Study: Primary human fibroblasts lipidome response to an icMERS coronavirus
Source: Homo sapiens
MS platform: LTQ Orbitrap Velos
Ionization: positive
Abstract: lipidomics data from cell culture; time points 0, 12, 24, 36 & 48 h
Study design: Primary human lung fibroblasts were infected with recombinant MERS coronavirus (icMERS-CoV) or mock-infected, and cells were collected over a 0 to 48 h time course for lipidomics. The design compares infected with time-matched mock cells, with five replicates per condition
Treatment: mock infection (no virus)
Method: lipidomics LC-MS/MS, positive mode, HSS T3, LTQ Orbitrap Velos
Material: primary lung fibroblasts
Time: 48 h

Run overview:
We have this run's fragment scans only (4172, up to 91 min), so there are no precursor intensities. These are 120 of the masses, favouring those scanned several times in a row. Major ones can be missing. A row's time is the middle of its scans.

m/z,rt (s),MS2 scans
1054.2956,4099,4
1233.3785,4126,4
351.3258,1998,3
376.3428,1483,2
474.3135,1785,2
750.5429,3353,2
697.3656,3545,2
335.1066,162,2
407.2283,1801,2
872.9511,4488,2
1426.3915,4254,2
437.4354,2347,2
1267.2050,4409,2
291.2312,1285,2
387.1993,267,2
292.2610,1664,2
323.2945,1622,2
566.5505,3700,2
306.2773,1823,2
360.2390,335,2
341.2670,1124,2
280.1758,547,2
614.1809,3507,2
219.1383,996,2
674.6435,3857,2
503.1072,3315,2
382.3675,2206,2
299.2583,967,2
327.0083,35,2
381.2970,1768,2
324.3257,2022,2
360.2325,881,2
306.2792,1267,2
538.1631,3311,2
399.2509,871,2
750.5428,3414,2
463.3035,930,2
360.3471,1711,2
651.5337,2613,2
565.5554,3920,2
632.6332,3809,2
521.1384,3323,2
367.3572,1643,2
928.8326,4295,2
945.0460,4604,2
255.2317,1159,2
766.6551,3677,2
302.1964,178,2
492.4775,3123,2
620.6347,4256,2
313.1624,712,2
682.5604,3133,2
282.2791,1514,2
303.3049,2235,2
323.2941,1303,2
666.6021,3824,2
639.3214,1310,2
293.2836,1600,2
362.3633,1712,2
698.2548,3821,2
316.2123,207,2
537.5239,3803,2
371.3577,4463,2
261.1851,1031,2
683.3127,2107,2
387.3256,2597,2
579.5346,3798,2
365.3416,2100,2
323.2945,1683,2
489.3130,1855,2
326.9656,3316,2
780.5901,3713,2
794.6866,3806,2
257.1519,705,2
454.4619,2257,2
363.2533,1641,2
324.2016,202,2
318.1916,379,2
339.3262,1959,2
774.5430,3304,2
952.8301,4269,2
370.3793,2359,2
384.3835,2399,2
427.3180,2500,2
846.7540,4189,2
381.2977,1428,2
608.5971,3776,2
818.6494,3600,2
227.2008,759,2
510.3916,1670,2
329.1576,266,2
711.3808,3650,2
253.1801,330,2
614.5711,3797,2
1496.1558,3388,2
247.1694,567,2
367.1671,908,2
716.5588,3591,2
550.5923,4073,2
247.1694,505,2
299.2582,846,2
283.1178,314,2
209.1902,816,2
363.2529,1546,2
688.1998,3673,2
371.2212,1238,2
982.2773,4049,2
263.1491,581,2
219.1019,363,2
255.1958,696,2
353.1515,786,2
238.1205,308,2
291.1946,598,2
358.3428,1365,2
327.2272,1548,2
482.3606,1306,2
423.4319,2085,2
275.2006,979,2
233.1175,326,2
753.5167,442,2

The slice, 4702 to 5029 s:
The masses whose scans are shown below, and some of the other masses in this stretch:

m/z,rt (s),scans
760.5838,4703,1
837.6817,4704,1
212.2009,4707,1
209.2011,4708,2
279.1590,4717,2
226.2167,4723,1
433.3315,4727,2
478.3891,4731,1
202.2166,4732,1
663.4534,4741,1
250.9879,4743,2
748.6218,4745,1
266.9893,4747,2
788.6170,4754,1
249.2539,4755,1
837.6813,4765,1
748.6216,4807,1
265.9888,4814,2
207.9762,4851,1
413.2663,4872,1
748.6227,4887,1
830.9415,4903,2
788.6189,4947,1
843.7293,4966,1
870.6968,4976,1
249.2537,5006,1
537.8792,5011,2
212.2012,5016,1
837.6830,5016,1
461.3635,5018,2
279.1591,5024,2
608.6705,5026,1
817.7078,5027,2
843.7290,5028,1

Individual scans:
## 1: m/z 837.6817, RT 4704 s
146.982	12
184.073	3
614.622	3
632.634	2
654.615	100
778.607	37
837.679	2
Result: Likely the lipid SM 42:1;O2 (C47H95N2O6P, [M+Na]+). Confidence 0.83.
Fragment ions: 146.982 C2H5NaO4P+; 778.607 C44H86NNaO6P+; 837.679 C47H95N2NaO6P+ (precursor)

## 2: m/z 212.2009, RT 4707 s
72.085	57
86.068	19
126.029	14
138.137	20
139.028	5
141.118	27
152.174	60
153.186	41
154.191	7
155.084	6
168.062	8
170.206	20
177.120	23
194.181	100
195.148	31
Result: Tentative composition C13H26NO+. Much of the strong signal is not assigned to this ion.

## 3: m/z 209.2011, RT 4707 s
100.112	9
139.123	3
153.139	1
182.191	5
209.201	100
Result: Ion C13H25N2+, likely [M+H]+ of C13H24N2; structure open. Confidence 0.82.
Fragment ions: 100.112 C6H14N+; 139.123 C8H15N2+; 153.139 C9H17N2+; 182.191 C12H24N+; 209.201 C13H25N2+ (precursor)

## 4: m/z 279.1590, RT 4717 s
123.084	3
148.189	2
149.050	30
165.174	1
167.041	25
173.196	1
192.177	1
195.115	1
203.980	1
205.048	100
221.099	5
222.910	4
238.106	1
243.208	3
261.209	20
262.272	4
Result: Composition C16H23O4+; not identified further. This scan alone may not settle the call. Much of the strong signal is not assigned to this ion.

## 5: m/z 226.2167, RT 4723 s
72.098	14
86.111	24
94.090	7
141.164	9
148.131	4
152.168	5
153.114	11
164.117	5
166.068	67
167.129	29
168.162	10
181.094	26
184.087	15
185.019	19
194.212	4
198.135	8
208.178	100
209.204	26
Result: Small ions: 141.164 C10H21+.

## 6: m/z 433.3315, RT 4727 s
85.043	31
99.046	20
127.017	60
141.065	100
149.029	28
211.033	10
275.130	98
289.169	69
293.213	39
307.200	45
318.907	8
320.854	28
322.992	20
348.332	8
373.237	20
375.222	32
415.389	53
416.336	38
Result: Tentative composition C27H45O4+. This scan alone may not settle the call. Much of the strong signal is not assigned to this ion.

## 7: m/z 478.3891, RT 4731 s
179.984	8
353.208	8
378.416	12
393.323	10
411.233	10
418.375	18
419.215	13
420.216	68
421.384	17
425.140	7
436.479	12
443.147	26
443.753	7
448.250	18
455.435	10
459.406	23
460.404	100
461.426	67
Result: Tentative composition C29H52NO4+. Much of the strong signal is not assigned to this ion.

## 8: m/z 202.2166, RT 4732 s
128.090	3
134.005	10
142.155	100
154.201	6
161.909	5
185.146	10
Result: Tentative composition C12H28NO+. Much of the strong signal is not assigned to this ion.

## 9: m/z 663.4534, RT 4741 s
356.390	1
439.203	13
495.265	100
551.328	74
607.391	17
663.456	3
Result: Likely Tris(2,4-di-tert-butylphenyl)phosphate, CC(C)(C)c1ccc(OP(=O)(Oc2ccc(C(C)(C)C)cc2C(C)(C)C)Oc2ccc(C(C)(C)C)cc2C(C)(C)C)c(C(C)(C)C)c1 (C42H63O4P, [M+H]+). Confidence 0.80. Class: Organic phosphoric acids and derivatives.
Chance of each structure for C42H63O4P [M+H]+: Tris(2,4-di-tert-butylphenyl)phosphate, CC(C)(C)c1ccc(OP(=O)(Oc2ccc(C(C)(C)C)cc2C(C)(C)C)Oc2ccc(C(C)(C)C)cc2C(C)(C)C)c(C(C)(C)C)c1 80%; tris(3,5-ditert-butylphenyl) phosphate, CC(C)(C)c1cc(OP(=O)(Oc2cc(C(C)(C)C)cc(C(C)(C)C)c2)Oc2cc(C(C)(C)C)cc(C(C)(C)C)c2)cc(C(C)(C)C)c1 4%; other 16%
Fragment ions: 439.203 C26H32O4P+; 495.265 C30H40O4P+; 551.328 C34H48O4P+; 607.391 C38H56O4P+; 663.456 C42H64O4P+ (precursor)

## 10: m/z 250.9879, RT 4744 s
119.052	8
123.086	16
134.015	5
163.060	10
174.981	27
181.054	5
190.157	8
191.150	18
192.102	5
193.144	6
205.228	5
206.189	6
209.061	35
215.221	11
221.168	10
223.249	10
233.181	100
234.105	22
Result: Likely inorganic or metal-containing ion. This scan alone may not settle the call. Confidence 0.78.

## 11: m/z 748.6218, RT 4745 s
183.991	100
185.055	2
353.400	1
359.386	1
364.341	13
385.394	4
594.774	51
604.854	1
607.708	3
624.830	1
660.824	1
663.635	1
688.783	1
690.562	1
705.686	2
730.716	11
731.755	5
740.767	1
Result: Tentative composition C42H87NO7P+.

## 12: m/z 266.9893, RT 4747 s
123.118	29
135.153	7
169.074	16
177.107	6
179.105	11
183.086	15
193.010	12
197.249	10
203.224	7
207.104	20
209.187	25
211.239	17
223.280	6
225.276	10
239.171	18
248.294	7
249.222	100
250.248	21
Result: Likely inorganic or metal-containing ion. This scan alone may not settle the call. Confidence 0.78.

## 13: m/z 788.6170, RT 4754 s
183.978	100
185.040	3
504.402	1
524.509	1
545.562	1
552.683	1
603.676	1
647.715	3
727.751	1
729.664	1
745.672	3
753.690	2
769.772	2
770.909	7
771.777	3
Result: Tentative composition C44H87NO8P+. This scan alone may not settle the call. Confidence 0.70.

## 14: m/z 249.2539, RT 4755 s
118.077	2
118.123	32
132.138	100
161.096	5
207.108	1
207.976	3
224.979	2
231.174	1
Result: Small ions: 132.138 C7H18NO+, 118.123 C6H16NO+.

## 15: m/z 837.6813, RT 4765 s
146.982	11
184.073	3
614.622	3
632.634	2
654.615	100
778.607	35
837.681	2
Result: Likely the lipid SM 42:1;O2 (C47H95N2O6P, [M+Na]+). Confidence 0.83.
Fragment ions: 146.982 C2H5NaO4P+; 778.607 C44H86NNaO6P+; 837.681 C47H95N2NaO6P+ (precursor)

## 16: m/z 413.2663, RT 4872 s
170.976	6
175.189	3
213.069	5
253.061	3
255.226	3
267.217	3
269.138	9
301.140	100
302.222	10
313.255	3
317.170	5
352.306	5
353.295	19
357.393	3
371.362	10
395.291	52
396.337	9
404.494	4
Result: Tentative composition C24H38NaO4+. Confidence 0.68. Class: Benzene and substituted derivatives.
Chance of each structure for C24H38O4 [M+Na]+: Diisooctyl phthalate, CC(C)CCCCCOC(=O)c1ccccc1C(=O)OCCCCCC(C)C 7%; Dioctyl Phthalate, CCCCCCCCOC(=O)c1ccccc1C(=O)OCCCCCCCC 5%; other 88%
Fragment ions: 301.140 C16H22NaO4+

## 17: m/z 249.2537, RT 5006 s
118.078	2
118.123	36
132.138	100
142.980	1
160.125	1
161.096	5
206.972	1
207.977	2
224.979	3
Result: Small ions: 132.138 C7H18NO+, 118.123 C6H16NO+.

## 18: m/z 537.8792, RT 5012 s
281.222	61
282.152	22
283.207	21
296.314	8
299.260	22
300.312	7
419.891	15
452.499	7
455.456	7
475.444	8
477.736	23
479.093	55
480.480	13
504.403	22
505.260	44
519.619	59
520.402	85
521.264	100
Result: Likely inorganic or metal-containing ion. This scan alone may not settle the call. Confidence 0.78.

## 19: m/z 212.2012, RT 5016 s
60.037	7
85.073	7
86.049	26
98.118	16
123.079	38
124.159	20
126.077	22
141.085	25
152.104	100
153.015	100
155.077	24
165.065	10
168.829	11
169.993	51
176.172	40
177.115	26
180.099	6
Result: Tentative composition C13H26NO+. This scan alone may not settle the call. Much of the strong signal is not assigned to this ion.

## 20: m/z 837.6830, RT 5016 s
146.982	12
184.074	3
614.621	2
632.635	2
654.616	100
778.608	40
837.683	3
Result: Likely the lipid SM 42:1;O2 (C47H95N2O6P, [M+Na]+). Confidence 0.83.
Fragment ions: 146.982 C2H5NaO4P+; 778.608 C44H86NNaO6P+; 837.683 C47H95N2NaO6P+ (precursor)

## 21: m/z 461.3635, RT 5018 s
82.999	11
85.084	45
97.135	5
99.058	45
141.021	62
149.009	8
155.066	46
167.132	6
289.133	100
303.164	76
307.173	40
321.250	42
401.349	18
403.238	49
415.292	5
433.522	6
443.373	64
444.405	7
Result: Composition C29H49O4+; not identified further. This scan alone may not settle the call. Much of the strong signal is not assigned to this ion.

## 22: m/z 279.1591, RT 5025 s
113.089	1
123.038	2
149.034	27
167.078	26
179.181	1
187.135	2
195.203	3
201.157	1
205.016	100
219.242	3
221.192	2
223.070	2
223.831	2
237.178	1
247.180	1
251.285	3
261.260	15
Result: Composition C16H23O4+; not identified further. This scan alone may not settle the call. Much of the strong signal is not assigned to this ion.

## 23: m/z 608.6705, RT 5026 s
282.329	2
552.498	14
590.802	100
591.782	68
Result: Tentative composition C41H86NO+. This scan alone may not settle the call.

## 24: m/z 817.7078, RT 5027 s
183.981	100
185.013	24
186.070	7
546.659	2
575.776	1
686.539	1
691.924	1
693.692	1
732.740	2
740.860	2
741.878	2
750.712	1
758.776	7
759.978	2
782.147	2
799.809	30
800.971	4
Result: Tentative composition C47H96N2O6P+. The selected precursor is its M+2 isotope peak.

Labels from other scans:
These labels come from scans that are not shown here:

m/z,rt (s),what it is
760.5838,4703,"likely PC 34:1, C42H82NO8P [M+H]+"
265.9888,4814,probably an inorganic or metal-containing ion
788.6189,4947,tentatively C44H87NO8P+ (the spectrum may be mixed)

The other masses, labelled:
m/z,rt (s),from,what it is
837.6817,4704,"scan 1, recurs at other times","likely SM 42:1;O2, C47H95N2O6P [M+Na]+ (perhaps background, or a peak's tail)"
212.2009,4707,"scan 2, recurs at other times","tentatively C13H26NO+ (the spectrum may be mixed) (perhaps background, or a peak's tail)"
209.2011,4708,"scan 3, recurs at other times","probably C13H24N2 [M+H]+ (perhaps background, or a peak's tail)"
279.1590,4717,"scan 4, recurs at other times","probably C16H23O4+ (the spectrum may be mixed) (perhaps background, or a peak's tail)"
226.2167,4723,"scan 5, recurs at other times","unknown (perhaps background, or a peak's tail)"
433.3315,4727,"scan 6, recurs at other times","tentatively C27H45O4+ (the spectrum may be mixed) (perhaps background, or a peak's tail)"
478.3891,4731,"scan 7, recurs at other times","tentatively C29H52NO4+ (the spectrum may be mixed) (perhaps background, or a peak's tail)"
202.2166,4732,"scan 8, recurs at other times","tentatively C12H28NO+ (the spectrum may be mixed) (perhaps background, or a peak's tail)"
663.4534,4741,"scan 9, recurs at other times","likely Tris(2,4-di-tert-butylphenyl)phosphate, C42H63O4P [M+H]+, usually a lab contaminant (perhaps background, or a peak's tail)"
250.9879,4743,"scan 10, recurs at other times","probably an inorganic or metal-containing ion (perhaps background, or a peak's tail)"
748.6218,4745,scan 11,tentatively C42H87NO7P+
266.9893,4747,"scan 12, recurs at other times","probably an inorganic or metal-containing ion (perhaps background, or a peak's tail)"
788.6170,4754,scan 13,tentatively C44H87NO8P+
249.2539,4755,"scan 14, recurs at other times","unknown (perhaps background, or a peak's tail)"
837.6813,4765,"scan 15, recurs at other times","likely SM 42:1;O2, C47H95N2O6P [M+Na]+ (perhaps background, or a peak's tail)"
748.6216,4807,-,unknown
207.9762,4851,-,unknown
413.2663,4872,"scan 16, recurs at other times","tentatively C24H38NaO4+ (perhaps background, or a peak's tail)"
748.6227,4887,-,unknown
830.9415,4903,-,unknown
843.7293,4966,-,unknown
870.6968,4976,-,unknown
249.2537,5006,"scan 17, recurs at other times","unknown (perhaps background, or a peak's tail)"
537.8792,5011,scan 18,probably an inorganic or metal-containing ion
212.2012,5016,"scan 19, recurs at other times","tentatively C13H26NO+ (the spectrum may be mixed) (perhaps background, or a peak's tail)"
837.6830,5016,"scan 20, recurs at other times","likely SM 42:1;O2, C47H95N2O6P [M+Na]+ (perhaps background, or a peak's tail)"
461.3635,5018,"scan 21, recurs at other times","probably C29H49O4+ (the spectrum may be mixed) (perhaps background, or a peak's tail)"
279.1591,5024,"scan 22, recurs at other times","probably C16H23O4+ (the spectrum may be mixed) (perhaps background, or a peak's tail)"
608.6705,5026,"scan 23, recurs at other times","tentatively C41H86NO+ (perhaps background, or a peak's tail)"
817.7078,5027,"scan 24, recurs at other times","perhaps an isotope peak of C47H96N2O6P+ (perhaps background, or a peak's tail)"
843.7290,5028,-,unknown